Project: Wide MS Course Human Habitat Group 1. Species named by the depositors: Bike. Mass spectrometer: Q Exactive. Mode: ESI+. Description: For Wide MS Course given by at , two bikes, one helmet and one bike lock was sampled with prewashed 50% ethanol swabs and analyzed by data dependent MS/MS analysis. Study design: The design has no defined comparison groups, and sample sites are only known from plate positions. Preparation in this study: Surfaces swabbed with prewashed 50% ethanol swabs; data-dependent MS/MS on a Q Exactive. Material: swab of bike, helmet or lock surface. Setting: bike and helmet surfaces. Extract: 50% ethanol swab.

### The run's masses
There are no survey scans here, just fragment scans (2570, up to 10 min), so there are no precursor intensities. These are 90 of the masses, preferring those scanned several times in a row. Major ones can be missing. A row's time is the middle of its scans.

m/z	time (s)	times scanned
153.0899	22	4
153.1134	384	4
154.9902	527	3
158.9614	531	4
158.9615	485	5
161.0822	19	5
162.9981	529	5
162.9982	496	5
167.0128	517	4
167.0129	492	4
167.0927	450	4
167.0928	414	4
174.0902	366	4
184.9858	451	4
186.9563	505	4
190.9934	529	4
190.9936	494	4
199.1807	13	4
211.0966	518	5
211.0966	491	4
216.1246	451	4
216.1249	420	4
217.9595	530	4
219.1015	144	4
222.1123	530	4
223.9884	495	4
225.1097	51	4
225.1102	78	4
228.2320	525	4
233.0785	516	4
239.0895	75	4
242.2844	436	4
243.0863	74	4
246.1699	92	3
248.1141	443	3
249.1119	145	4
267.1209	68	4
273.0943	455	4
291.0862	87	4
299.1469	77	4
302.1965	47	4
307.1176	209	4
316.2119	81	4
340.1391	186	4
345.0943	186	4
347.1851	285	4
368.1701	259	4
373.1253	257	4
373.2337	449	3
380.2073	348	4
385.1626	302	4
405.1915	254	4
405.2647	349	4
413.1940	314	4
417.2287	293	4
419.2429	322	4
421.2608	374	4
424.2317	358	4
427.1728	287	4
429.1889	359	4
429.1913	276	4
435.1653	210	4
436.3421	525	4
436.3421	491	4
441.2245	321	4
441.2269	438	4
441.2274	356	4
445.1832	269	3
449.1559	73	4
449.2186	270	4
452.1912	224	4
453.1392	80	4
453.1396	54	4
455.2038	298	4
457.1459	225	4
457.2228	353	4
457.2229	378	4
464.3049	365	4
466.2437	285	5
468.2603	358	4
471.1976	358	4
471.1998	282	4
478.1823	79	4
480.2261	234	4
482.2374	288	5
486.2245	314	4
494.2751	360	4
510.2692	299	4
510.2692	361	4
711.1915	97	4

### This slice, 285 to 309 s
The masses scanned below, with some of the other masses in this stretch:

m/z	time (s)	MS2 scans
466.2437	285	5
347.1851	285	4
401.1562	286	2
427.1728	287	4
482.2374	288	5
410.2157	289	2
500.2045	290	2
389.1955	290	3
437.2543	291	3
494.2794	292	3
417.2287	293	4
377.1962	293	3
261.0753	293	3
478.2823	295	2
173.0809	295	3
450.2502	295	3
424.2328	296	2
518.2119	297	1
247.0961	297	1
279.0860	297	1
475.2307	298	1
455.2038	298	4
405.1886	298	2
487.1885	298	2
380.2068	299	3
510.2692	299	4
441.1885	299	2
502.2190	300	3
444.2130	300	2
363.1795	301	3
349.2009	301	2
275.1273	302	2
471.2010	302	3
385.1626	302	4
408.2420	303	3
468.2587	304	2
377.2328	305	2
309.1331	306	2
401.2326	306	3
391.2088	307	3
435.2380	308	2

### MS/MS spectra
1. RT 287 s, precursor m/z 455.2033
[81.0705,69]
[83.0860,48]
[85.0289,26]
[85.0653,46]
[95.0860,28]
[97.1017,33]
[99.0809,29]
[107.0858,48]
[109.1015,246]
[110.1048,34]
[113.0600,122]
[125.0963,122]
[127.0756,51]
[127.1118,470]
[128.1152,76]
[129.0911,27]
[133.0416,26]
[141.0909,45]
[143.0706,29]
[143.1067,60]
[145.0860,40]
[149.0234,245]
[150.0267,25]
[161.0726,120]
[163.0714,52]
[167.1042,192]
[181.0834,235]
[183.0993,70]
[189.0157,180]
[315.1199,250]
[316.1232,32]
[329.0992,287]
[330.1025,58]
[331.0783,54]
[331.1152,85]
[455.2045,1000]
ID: Tentative composition C24H32NaO7+.
Peaks:
  81.0705 C6H9+
  83.0860 C6H11+
  85.0289 C4H5O2+
  85.0653 C5H9O+
  95.0860 C7H11+
  97.1017 C7H13+
  99.0809 C6H11O+
  107.0858 C8H11+
  109.1015 C8H13+
  113.0600 C6H9O2+
  127.0756 C7H11O2+
  127.1118 C8H15O+
  129.0911 C7H13O2+
  141.0909 C8H13O2+
  143.0706 C7H11O3+
  143.1067 C8H15O2+
  145.0860 C7H13O3+
  167.1042 C8H16NaO2+
  181.0834 C8H14NaO3+
  183.0993 C8H16NaO3+
  189.0157 C8H6NaO4+
  315.1199 C16H20NaO5+
  329.0992 C16H18NaO6+
  331.0783 C15H16NaO7+
  331.1152 C16H20NaO6+
  455.2045 C24H32NaO7+ precursor

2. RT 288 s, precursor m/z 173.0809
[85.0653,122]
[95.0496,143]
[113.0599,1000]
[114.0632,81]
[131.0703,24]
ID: Likely formula C8H12O4 ([M+H]+, ion C8H13O4+).
Peaks:
  85.0653 C5H9O+ (loss of C3H4O3)
  95.0496 C6H7O+ (loss of C2H6O3)
  113.0599 C6H9O2+ (loss of C2H4O2)

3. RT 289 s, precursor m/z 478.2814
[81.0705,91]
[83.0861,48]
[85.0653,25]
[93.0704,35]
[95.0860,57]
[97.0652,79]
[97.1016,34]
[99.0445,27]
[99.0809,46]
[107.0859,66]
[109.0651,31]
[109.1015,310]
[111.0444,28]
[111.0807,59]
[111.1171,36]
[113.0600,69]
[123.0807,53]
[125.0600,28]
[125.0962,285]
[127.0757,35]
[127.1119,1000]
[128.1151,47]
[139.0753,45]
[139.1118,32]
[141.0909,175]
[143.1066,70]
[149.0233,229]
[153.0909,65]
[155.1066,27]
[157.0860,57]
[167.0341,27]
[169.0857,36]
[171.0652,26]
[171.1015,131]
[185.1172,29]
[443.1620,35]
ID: Low-mass fragments fit 157.0860 C8H13O3+, 143.1066 C8H15O2+, 141.0909 C8H13O2+, 127.1119 C8H15O+, 113.0600 C6H9O2+, 111.0807 C7H11O+, 109.1015 C8H13+, 107.0859 C8H11+, 97.0652 C6H9O+, 95.0860 C7H11+, 81.0705 C6H9+. Tentative formulas, best first: C26H40NO7+, score 0.24.

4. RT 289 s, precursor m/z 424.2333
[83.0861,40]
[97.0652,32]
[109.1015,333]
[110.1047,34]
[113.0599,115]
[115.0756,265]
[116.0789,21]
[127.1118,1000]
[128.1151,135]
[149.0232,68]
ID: Tentative composition C22H34NO7+.
Peaks:
  83.0861 C6H11+
  109.1015 C8H13+
  113.0599 C6H9O2+
  115.0756 C6H11O2+
  127.1118 C8H15O+

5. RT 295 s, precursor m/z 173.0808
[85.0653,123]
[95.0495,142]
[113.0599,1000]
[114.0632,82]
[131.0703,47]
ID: Composition C8H13O4+; not identified further.
Peaks:
  85.0653 C5H9O+ (loss of C3H4O3)
  95.0495 C6H7O+ (loss of C2H6O3)
  113.0599 C6H9O2+ (loss of C2H4O2)
  131.0703 C6H11O3+ (loss of C2H2O)

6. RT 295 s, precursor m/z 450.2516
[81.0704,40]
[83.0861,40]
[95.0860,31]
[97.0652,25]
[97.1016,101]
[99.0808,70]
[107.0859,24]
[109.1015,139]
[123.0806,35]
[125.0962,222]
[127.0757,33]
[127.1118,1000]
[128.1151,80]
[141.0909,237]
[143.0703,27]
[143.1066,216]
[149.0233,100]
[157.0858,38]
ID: Low-mass fragments fit 143.1066 C8H15O2+, 141.0909 C8H13O2+, 127.1118 C8H15O+, 109.1015 C8H13+, 99.0808 C6H11O+, 97.1016 C7H13+. Tentative formulas, best first: C21H40NO7S+, score 0.31.

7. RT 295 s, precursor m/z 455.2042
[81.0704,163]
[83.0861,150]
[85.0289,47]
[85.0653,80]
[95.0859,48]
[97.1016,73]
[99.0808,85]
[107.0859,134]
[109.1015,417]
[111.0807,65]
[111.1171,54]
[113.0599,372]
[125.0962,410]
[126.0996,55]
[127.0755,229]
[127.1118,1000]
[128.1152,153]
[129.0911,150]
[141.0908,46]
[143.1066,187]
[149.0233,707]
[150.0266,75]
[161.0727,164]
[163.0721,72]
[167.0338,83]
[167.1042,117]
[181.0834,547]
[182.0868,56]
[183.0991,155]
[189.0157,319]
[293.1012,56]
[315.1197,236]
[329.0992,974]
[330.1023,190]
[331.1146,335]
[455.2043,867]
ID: Tentative composition C24H32NaO7+.
Peaks:
  81.0704 C6H9+
  83.0861 C6H11+
  85.0289 C4H5O2+
  85.0653 C5H9O+
  95.0859 C7H11+
  97.1016 C7H13+
  99.0808 C6H11O+
  107.0859 C8H11+
  109.1015 C8H13+
  111.0807 C7H11O+
  111.1171 C8H15+
  113.0599 C6H9O2+
  127.0755 C7H11O2+
  127.1118 C8H15O+
  129.0911 C7H13O2+
  141.0908 C8H13O2+
  143.1066 C8H15O2+
  163.0721 C8H12NaO2+
  167.0338 C8H7O4+
  167.1042 C8H16NaO2+
  181.0834 C8H14NaO3+
  183.0991 C8H16NaO3+
  189.0157 C8H6NaO4+
  293.1012 C15H17O6+
  315.1197 C16H20NaO5+
  329.0992 C16H18NaO6+
  331.1146 C16H20NaO6+
  455.2043 C24H32NaO7+ precursor

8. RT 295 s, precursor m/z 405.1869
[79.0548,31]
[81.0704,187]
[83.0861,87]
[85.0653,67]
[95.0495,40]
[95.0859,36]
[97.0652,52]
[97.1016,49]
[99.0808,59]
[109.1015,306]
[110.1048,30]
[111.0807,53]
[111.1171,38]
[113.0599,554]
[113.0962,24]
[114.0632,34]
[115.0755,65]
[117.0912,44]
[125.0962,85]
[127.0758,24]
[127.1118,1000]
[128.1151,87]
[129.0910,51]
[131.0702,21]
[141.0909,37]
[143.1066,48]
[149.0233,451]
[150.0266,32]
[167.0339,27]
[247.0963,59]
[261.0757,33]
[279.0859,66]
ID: Low-mass fragments fit 129.0910 C7H13O2+, 127.1118 C8H15O+, 115.0755 C6H11O2+, 113.0599 C6H9O2+, 111.0807 C7H11O+, 109.1015 C8H13+, 99.0808 C6H11O+, 97.0652 C6H9O+, 85.0653 C5H9O+, 83.0861 C6H11+, 81.0704 C6H9+.

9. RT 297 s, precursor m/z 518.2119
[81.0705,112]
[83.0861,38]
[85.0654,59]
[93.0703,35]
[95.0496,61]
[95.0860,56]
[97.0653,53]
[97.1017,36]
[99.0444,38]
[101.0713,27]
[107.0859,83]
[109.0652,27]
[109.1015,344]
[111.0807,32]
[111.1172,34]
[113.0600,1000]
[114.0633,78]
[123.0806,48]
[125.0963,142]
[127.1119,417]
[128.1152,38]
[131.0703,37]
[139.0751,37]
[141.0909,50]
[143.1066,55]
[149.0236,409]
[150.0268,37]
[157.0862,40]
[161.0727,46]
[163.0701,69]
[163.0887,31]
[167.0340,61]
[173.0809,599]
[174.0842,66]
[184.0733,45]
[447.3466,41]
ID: Low-mass fragments fit 143.1066 C8H15O2+, 141.0909 C8H13O2+, 127.1119 C8H15O+, 113.0600 C6H9O2+, 109.1015 C8H13+, 107.0859 C8H11+, 97.0653 C6H9O+, 95.0860 C7H11+, 95.0496 C6H7O+, 85.0654 C5H9O+, 81.0705 C6H9+.

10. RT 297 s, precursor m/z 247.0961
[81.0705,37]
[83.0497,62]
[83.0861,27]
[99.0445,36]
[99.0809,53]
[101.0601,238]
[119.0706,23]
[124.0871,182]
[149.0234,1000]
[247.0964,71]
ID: Composition C14H15O4+; not identified further.
Peaks:
  83.0497 C5H7O+
  99.0809 C6H11O+
  101.0601 C5H9O2+
  247.0964 C14H15O4+ precursor

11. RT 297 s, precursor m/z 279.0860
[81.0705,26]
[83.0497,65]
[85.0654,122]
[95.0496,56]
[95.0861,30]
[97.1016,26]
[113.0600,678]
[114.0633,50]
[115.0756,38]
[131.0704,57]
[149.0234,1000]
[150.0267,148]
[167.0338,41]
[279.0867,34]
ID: Tentative composition C14H15O6+.
Peaks:
  83.0497 C5H7O+
  85.0654 C5H9O+
  95.0496 C6H7O+
  113.0600 C6H9O2+
  131.0704 C6H11O3+
  167.0338 C8H7O4+
  279.0867 C14H15O6+ precursor

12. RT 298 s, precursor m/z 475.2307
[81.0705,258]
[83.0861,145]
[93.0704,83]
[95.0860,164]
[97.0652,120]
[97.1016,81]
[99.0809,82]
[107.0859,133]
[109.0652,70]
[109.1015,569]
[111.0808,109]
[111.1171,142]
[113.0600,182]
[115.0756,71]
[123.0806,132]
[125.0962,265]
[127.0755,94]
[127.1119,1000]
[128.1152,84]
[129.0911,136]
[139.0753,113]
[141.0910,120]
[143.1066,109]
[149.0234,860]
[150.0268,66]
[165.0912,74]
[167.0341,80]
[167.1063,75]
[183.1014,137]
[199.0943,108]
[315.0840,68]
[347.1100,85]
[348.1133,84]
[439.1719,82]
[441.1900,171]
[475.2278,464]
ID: Low-mass fragments fit 143.1066 C8H15O2+, 141.0910 C8H13O2+, 129.0911 C7H13O2+, 127.1119 C8H15O+, 127.0755 C7H11O2+, 115.0756 C6H11O2+, 113.0600 C6H9O2+, 111.1171 C8H15+, 111.0808 C7H11O+, 109.1015 C8H13+, 109.0652 C7H9O+, 107.0859 C8H11+, 99.0809 C6H11O+, 97.1016 C7H13+, 97.0652 C6H9O+, 95.0860 C7H11+, 93.0704 C7H9+, 83.0861 C6H11+, 81.0705 C6H9+. Tentative formulas, best first: C24H36NaO8+, score 0.22; C26H35O8+, score 0.10.

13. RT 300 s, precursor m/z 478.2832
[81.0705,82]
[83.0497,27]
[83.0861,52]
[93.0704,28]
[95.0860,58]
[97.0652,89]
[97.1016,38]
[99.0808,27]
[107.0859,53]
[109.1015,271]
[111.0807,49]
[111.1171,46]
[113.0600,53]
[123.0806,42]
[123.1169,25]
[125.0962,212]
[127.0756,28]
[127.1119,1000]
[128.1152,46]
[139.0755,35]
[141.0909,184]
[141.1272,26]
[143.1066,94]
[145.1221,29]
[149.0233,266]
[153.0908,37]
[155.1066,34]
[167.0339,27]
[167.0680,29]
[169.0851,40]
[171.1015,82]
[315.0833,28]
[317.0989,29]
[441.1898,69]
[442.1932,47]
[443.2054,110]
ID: Low-mass fragments fit 171.1015 C9H15O3+, 143.1066 C8H15O2+, 141.0909 C8H13O2+, 127.1119 C8H15O+, 113.0600 C6H9O2+, 109.1015 C8H13+, 107.0859 C8H11+, 97.0652 C6H9O+, 95.0860 C7H11+, 83.0861 C6H11+, 81.0705 C6H9+. Tentative formulas, best first: C23H44NO7S+, score 0.26.

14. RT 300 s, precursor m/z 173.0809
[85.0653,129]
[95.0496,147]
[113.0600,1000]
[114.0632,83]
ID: Likely formula C8H12O4 ([M+H]+, ion C8H13O4+).
Peaks:
  85.0653 C5H9O+ (loss of C3H4O3)
  95.0496 C6H7O+ (loss of C2H6O3)
  113.0600 C6H9O2+ (loss of C2H4O2)

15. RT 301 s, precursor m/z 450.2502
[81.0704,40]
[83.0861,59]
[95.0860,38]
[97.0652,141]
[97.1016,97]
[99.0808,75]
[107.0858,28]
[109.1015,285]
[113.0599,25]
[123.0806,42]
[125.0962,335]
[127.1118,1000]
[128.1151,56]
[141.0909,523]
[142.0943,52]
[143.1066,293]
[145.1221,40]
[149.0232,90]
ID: Tentative composition C24H36NO7+. Another ion of the same compound would help confirm this.
Peaks:
  81.0704 C6H9+
  83.0861 C6H11+
  97.0652 C6H9O+
  97.1016 C7H13+
  99.0808 C6H11O+
  109.1015 C8H13+
  127.1118 C8H15O+
  141.0909 C8H13O2+
  143.1066 C8H15O2+
  145.1221 C8H17O2+

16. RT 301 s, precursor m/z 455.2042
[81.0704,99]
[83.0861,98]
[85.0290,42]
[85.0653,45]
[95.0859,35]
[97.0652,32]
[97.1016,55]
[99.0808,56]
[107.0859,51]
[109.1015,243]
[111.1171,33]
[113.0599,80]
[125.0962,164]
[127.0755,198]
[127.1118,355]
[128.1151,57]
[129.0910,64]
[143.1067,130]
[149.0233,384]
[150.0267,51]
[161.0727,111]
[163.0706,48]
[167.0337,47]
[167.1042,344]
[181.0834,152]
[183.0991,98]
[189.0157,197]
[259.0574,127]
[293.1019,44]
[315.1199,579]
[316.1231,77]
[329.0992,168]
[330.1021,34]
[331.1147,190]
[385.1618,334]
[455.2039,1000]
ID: Tentative composition C24H32NaO7+.
Peaks:
  81.0704 C6H9+
  83.0861 C6H11+
  85.0290 C4H5O2+
  85.0653 C5H9O+
  95.0859 C7H11+
  97.0652 C6H9O+
  97.1016 C7H13+
  99.0808 C6H11O+
  107.0859 C8H11+
  109.1015 C8H13+
  111.1171 C8H15+
  113.0599 C6H9O2+
  127.0755 C7H11O2+
  127.1118 C8H15O+
  129.0910 C7H13O2+
  143.1067 C8H15O2+
  167.0337 C8H7O4+
  167.1042 C8H16NaO2+
  181.0834 C8H14NaO3+
  183.0991 C8H16NaO3+
  189.0157 C8H6NaO4+
  259.0574 C12H12NaO5+
  293.1019 C15H17O6+
  315.1199 C16H20NaO5+
  329.0992 C16H18NaO6+
  331.1147 C16H20NaO6+
  385.1618 C20H26NaO6+ (loss of C4H6O)
  455.2039 C24H32NaO7+ precursor

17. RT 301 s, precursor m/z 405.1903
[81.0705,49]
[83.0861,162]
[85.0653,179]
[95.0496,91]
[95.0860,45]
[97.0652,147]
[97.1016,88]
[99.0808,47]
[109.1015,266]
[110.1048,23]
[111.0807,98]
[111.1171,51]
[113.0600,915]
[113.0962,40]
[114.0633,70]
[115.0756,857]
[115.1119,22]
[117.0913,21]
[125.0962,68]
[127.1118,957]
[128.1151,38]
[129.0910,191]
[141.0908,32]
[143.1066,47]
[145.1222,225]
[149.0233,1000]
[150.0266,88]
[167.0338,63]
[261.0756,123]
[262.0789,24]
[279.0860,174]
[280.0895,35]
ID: Tentative composition C22H29O7+.
Peaks:
  81.0705 C6H9+
  83.0861 C6H11+
  85.0653 C5H9O+
  95.0496 C6H7O+
  95.0860 C7H11+
  97.0652 C6H9O+
  97.1016 C7H13+
  99.0808 C6H11O+
  109.1015 C8H13+
  111.0807 C7H11O+
  111.1171 C8H15+
  113.0600 C6H9O2+
  113.0962 C7H13O+
  115.0756 C6H11O2+
  127.1118 C8H15O+
  129.0910 C7H13O2+
  143.1066 C8H15O2+
  145.1222 C8H17O2+
  167.0338 C8H7O4+
  261.0756 C14H13O5+
  279.0860 C14H15O6+

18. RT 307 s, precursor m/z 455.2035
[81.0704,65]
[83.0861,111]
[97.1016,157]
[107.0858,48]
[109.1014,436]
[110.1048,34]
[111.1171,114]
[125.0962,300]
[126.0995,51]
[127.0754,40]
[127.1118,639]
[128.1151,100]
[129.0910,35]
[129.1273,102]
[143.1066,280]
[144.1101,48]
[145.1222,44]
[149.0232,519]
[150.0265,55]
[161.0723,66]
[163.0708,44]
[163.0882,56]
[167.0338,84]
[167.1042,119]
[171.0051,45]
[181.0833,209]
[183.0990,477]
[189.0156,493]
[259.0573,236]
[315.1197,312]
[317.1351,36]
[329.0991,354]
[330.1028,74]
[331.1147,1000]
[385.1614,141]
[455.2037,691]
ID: Tentative composition C24H32NaO7+.
Peaks:
  81.0704 C6H9+
  83.0861 C6H11+
  97.1016 C7H13+
  107.0858 C8H11+
  109.1014 C8H13+
  111.1171 C8H15+
  127.0754 C7H11O2+
  127.1118 C8H15O+
  129.1273 C8H17O+
  143.1066 C8H15O2+
  145.1222 C8H17O2+
  167.0338 C8H7O4+
  167.1042 C8H16NaO2+
  181.0833 C8H14NaO3+
  183.0990 C8H16NaO3+
  189.0156 C8H6NaO4+
  259.0573 C12H12NaO5+
  315.1197 C16H20NaO5+
  329.0991 C16H18NaO6+
  331.1147 C16H20NaO6+
  385.1614 C20H26NaO6+ (loss of C4H6O)
  455.2037 C24H32NaO7+ precursor

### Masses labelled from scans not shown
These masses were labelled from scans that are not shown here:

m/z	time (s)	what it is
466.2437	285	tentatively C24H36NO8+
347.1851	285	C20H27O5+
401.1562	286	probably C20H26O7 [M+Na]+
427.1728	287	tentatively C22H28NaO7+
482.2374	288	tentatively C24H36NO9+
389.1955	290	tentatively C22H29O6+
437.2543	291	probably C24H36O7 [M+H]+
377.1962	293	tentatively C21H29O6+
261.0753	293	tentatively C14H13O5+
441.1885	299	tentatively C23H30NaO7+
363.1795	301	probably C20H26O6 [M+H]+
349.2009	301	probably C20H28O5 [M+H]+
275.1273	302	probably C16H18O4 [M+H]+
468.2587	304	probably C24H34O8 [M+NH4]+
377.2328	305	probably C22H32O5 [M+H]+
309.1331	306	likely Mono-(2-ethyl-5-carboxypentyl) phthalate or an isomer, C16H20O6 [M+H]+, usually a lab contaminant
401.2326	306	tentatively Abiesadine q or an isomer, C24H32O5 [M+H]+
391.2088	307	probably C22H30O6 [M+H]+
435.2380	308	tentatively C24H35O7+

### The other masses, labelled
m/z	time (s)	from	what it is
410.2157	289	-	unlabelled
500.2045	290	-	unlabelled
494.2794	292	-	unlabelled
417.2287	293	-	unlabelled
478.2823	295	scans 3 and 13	unlabelled
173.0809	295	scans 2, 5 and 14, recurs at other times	probably C8H12O4 [M+H]+ (perhaps background, or a peak's tail)
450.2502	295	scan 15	tentatively C24H36NO7+
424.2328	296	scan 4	tentatively C22H34NO7+
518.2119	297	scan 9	unlabelled
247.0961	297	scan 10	C14H15O4+
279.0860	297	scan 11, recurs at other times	tentatively C14H15O6+ (perhaps background, or a peak's tail)
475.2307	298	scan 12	unlabelled
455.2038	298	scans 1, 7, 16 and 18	tentatively C24H32NaO7+
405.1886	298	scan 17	tentatively C22H29O7+
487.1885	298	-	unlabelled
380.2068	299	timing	probably [M+NH4]+ of the molecule that gives 363.1795 (C20H26O6)
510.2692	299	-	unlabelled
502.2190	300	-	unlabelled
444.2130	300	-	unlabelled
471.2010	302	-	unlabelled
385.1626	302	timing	probably [M+Na]+ of the molecule that gives 363.1795 (C20H26O6)
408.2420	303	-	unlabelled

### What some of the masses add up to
- At 301 s, 3 masses probably come from one molecule, C20H26O6: 363.1795 [M+H]+, 385.1626 [M+Na]+ and 380.2068 [M+NH4]+.